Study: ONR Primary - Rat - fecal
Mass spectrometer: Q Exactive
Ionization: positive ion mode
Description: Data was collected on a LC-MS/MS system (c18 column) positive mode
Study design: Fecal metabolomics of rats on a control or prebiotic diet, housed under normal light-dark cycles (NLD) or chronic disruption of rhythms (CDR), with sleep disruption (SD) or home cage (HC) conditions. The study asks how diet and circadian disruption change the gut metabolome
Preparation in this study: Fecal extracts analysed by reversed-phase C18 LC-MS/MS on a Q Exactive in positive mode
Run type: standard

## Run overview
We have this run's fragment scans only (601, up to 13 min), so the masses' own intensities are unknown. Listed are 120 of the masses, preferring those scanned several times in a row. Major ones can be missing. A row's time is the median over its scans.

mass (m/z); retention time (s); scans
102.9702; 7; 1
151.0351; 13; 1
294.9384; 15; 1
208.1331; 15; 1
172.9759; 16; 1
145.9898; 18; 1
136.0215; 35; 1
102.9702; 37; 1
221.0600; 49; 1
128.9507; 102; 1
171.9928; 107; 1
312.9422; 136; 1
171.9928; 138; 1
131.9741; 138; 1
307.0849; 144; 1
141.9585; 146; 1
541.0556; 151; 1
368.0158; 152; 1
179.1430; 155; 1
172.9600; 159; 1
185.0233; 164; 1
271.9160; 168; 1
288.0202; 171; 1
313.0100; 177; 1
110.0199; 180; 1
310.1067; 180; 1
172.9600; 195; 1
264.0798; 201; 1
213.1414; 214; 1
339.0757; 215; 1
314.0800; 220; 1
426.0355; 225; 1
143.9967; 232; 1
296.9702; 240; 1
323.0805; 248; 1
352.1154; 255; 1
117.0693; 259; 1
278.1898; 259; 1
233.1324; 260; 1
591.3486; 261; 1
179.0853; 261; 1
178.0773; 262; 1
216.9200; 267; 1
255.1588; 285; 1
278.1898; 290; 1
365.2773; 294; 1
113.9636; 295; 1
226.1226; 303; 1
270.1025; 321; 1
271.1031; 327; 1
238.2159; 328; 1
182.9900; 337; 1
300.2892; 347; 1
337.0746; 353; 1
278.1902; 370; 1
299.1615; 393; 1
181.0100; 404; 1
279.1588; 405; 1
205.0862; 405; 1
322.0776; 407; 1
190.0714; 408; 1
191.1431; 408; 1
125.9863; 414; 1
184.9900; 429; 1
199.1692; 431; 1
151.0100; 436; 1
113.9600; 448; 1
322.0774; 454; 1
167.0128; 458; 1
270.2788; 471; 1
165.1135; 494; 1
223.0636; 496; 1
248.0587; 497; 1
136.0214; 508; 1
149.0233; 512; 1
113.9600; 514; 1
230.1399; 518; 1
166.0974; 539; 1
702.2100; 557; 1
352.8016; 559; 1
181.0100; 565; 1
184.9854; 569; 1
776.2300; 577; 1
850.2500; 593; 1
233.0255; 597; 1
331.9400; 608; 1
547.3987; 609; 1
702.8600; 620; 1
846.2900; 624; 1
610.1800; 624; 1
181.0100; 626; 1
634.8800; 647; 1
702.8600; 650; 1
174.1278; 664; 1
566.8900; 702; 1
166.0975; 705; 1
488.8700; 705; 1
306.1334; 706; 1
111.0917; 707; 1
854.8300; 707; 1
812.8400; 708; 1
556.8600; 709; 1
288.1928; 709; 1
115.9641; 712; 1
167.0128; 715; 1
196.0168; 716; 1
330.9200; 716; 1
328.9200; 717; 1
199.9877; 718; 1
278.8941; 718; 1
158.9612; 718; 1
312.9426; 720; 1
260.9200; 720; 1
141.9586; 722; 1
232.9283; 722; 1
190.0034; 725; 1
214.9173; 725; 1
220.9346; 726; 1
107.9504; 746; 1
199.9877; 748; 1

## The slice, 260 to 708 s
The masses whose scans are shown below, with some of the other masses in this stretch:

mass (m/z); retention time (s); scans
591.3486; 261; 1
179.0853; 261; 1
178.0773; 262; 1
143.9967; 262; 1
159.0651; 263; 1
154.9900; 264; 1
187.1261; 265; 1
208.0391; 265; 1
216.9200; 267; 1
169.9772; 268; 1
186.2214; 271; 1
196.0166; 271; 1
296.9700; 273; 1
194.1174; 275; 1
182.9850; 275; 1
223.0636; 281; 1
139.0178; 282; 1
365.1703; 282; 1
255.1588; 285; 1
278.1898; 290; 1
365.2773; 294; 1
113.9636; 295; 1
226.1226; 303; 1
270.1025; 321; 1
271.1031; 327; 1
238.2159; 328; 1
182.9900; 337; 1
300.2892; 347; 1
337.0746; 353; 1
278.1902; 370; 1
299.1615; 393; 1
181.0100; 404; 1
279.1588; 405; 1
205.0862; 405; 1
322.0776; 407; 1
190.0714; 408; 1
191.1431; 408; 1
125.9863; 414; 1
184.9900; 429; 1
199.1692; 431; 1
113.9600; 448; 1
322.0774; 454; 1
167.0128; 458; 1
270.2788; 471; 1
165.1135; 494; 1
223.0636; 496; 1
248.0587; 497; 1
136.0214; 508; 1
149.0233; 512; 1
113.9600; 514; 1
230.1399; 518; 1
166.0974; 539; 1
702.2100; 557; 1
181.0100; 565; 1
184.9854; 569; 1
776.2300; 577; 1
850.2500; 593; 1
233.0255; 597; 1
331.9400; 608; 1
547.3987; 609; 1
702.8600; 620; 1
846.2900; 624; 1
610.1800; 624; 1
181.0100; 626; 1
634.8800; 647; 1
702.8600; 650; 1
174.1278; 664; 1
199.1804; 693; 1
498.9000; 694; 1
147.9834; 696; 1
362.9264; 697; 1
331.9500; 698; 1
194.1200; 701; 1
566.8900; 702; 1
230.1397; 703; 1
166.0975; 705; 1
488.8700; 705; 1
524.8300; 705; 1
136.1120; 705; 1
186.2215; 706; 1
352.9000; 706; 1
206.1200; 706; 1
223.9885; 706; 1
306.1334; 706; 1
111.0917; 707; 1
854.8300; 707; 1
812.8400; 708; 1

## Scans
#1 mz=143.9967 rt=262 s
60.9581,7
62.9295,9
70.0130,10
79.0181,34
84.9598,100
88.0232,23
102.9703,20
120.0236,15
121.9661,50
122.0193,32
Likely inorganic or metal-containing ion. This scan alone may not settle the call. Estimated probability 0.78.

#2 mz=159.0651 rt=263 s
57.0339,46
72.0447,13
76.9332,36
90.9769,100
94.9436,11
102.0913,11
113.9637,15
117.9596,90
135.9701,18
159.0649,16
Ion formula probably C7H11O4+.

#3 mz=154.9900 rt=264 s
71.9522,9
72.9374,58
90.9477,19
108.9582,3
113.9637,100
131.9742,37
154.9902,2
Likely inorganic or metal-containing ion. Estimated probability 0.80.

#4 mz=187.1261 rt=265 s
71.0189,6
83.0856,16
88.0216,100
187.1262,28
Ion C9H19N2S+, likely [M+H]+ of C9H18N2S; structure open. Estimated probability 0.83.
Structure candidates for C9H18N2S [M+H]+, most likely first:
1-cyclohexyl-3-ethylthiourea, CCNC(=S)NC1CCCCC1, p=0.14
3-cyclohexyl-1,1-dimethylthiourea, CN(C)C(=S)NC1CCCCC1, p=0.07
other, p=0.79
Annotated peaks:
m/z 83.0856 C6H11+
m/z 88.0216 C3H6NS+
m/z 187.1262 C9H19N2S+ (precursor)

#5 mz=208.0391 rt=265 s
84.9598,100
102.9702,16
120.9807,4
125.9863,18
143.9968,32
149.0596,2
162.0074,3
Reads as calcium adduct ion (CaC7H10N3O2+). Estimated probability 0.80.

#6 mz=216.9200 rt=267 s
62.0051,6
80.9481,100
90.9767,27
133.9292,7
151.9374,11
Likely inorganic or metal-containing ion. Estimated probability 0.80.

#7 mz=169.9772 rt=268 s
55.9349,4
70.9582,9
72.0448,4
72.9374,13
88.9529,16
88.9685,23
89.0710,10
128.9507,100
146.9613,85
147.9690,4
Likely inorganic or metal-containing ion. Estimated probability 0.80.

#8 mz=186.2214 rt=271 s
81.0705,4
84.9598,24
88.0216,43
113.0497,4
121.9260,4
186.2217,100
Ion formula probably C12H28N+.

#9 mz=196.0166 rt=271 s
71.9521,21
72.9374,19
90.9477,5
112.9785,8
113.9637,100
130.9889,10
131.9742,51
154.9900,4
Likely inorganic or metal-containing ion. Estimated probability 0.80.

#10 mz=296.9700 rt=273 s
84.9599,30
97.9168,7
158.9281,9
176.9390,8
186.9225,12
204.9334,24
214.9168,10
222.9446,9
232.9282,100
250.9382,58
Likely inorganic or metal-containing ion. Estimated probability 0.80.

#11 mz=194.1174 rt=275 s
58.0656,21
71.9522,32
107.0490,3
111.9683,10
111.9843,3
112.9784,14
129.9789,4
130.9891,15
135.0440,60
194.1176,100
Ion C11H16NO2+, likely [M]+ of C11H16NO2; structure open. Estimated probability 0.81.
Structure candidates for C11H16NO2 [M]+, most likely first:
(4-carboxyphenyl)methyl-trimethylazanium, C[N+](C)(C)Cc1ccc(C(=O)O)cc1, p=0.48
(3-carboxyphenyl)methyl-trimethylazanium, C[N+](C)(C)Cc1cccc(C(=O)O)c1, p=0.03
other, p=0.49
Annotated peaks:
m/z 58.0656 C3H8N+
m/z 107.0490 C7H7O+
m/z 135.0440 C8H7O2+
m/z 194.1176 C11H16NO2+ (precursor)

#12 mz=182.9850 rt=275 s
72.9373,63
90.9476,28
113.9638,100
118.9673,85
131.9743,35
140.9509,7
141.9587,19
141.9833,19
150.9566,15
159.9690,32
Likely inorganic or metal-containing ion. Estimated probability 0.80.

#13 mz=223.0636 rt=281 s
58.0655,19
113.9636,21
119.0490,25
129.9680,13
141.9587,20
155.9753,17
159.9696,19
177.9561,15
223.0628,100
Likely inorganic or metal-containing ion. This scan alone may not settle the call. Estimated probability 0.78.

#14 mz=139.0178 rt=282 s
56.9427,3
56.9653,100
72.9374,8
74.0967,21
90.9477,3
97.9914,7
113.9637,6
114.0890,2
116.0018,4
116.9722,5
Likely inorganic or metal-containing ion. Estimated probability 0.80.

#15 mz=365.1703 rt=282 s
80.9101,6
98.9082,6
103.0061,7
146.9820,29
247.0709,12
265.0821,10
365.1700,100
Ion C14H31NaO7P+, likely [M+Na]+ of C14H31O7P; structure open. Estimated probability 0.80.
Structure candidates for C14H31O7P [M+Na]+, most likely first:
bis(2-butoxyethyl) 2-hydroxyethyl phosphate, CCCCOCCOP(=O)(OCCO)OCCOCCCC, p=0.45
other, p=0.55
Annotated peaks:
m/z 146.9820 C2H5NaO4P+
m/z 247.0709 C8H17NaO5P+
m/z 265.0821 C8H19NaO6P+
m/z 365.1700 C14H31NaO7P+ (precursor)

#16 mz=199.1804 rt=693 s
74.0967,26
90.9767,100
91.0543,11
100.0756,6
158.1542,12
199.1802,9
Ion formula probably C11H23N2O+. Some main peaks are unassigned, so the spectrum may be mixed.

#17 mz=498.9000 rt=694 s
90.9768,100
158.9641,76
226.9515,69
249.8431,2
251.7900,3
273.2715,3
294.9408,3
Likely salt cluster ion. Estimated probability 0.96.

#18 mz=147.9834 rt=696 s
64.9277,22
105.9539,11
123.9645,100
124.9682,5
Likely inorganic or metal-containing ion. Estimated probability 0.80.

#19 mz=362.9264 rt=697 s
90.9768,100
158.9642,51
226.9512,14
Likely salt cluster ion. Estimated probability 0.94.

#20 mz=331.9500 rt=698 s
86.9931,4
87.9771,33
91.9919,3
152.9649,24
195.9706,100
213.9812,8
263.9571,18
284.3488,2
Likely inorganic or metal-containing ion. Estimated probability 0.80.

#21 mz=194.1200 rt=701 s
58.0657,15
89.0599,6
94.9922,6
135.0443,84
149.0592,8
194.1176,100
Ion formula probably C11H16NO2+. This scan alone may not settle the call. Estimated probability 0.65.
Annotated peaks:
m/z 58.0657 C3H8N+
m/z 135.0443 C8H7O2+
m/z 149.0592 C9H9O2+
m/z 194.1176 C11H16NO2+ (precursor)

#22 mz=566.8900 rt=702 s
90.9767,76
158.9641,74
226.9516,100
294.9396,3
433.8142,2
Likely salt cluster ion. Estimated probability 0.80.

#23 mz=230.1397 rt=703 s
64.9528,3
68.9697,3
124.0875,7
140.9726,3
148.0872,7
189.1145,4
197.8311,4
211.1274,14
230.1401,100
The ion is C12H16N5+. This scan alone may not settle the call.

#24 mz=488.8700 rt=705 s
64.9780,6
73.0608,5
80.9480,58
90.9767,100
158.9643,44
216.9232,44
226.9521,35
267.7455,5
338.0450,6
Likely inorganic or metal-containing ion. Estimated probability 0.80.

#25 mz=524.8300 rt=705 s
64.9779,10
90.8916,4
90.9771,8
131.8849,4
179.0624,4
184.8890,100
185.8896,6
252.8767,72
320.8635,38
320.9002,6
Likely inorganic or metal-containing ion. This scan alone may not settle the call. Estimated probability 0.68.

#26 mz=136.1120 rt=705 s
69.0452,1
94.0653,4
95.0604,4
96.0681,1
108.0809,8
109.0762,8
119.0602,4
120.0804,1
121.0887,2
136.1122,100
The ion is C9H14N+.

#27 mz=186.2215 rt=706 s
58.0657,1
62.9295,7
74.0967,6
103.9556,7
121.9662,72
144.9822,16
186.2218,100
Ion formula probably C12H28N+.

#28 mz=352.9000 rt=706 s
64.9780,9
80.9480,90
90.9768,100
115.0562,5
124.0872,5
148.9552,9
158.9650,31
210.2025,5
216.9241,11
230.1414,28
Likely inorganic or metal-containing ion. Estimated probability 0.80.

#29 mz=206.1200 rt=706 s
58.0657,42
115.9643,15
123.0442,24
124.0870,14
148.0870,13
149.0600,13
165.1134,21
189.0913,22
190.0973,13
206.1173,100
The ion is C12H16NO2+. This scan alone may not settle the call. Estimated probability 0.91.
Annotated peaks:
m/z 58.0657 C3H8N+
m/z 123.0442 C7H7O2+
m/z 149.0600 C9H9O2+
m/z 189.0913 C12H13O2+
m/z 206.1173 C12H16NO2+ (precursor)

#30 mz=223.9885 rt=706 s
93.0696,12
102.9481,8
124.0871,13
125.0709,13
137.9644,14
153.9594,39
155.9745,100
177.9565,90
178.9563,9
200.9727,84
Likely inorganic or metal-containing ion. Estimated probability 0.80.

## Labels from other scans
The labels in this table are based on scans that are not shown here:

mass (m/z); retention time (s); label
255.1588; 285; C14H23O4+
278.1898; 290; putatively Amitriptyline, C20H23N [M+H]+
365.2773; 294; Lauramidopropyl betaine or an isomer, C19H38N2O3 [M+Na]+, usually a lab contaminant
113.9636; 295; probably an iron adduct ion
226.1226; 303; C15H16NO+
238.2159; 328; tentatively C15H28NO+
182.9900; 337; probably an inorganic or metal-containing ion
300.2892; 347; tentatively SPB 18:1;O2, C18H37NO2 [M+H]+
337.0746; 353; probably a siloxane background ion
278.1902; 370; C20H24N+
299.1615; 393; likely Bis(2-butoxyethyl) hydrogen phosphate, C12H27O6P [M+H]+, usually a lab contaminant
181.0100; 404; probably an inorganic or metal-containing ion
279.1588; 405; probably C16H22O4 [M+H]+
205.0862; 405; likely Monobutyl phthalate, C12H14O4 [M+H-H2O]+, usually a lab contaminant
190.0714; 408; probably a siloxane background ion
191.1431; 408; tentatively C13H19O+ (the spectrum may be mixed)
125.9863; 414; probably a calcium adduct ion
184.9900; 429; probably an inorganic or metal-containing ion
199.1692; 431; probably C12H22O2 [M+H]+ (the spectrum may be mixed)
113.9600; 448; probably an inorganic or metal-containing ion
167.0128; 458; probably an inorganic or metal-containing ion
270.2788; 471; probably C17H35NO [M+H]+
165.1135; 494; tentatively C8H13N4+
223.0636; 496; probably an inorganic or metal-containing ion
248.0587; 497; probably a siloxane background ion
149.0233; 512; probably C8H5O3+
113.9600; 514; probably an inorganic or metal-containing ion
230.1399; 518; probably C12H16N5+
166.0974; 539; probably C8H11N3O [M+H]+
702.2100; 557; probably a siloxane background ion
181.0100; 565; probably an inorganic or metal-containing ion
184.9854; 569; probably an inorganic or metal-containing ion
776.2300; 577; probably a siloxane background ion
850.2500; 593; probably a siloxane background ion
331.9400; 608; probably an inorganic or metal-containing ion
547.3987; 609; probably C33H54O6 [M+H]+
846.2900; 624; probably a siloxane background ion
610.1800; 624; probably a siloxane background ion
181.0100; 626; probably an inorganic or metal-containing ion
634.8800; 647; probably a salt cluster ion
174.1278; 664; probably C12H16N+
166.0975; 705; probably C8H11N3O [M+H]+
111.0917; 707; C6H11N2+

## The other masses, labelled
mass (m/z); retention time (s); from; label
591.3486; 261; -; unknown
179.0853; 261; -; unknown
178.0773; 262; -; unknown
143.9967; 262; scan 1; probably an inorganic or metal-containing ion
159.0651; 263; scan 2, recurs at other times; tentatively C7H11O4+ (perhaps background, or a peak's tail)
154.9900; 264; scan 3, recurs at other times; probably an inorganic or metal-containing ion (perhaps background, or a peak's tail)
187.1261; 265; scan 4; probably C9H18N2S [M+H]+
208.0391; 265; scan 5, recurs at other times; probably a calcium adduct ion (perhaps background, or a peak's tail)
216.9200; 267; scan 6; probably an inorganic or metal-containing ion
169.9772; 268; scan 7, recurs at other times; probably an inorganic or metal-containing ion (perhaps background, or a peak's tail)
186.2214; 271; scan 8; tentatively C12H28N+
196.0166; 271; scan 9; probably an inorganic or metal-containing ion
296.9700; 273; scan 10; probably an inorganic or metal-containing ion
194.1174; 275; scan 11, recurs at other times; probably C11H16NO2 [M]+ (perhaps background, or a peak's tail)
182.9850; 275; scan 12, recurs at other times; probably an inorganic or metal-containing ion (perhaps background, or a peak's tail)
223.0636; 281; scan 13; probably an inorganic or metal-containing ion
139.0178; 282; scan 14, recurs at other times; probably an inorganic or metal-containing ion (perhaps background, or a peak's tail)
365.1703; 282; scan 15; probably C14H31O7P [M+Na]+
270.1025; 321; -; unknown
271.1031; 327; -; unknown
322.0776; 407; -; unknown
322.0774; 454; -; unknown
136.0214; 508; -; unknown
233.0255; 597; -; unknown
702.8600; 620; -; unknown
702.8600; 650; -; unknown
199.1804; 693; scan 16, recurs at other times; tentatively C11H23N2O+ (the spectrum may be mixed) (perhaps background, or a peak's tail)
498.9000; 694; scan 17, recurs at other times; probably a salt cluster ion (perhaps background, or a peak's tail)
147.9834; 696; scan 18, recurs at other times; probably an inorganic or metal-containing ion (perhaps background, or a peak's tail)
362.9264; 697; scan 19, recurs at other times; probably a salt cluster ion (perhaps background, or a peak's tail)
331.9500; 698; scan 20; probably an inorganic or metal-containing ion
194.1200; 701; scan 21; tentatively C11H16NO2+
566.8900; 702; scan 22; probably a salt cluster ion
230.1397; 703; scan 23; probably C12H16N5+
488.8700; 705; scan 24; probably an inorganic or metal-containing ion
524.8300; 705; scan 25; probably an inorganic or metal-containing ion
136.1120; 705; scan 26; probably C9H14N+
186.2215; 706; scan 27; tentatively C12H28N+
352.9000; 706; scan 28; probably an inorganic or metal-containing ion
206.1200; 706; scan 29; probably C12H16NO2+
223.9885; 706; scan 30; probably an inorganic or metal-containing ion
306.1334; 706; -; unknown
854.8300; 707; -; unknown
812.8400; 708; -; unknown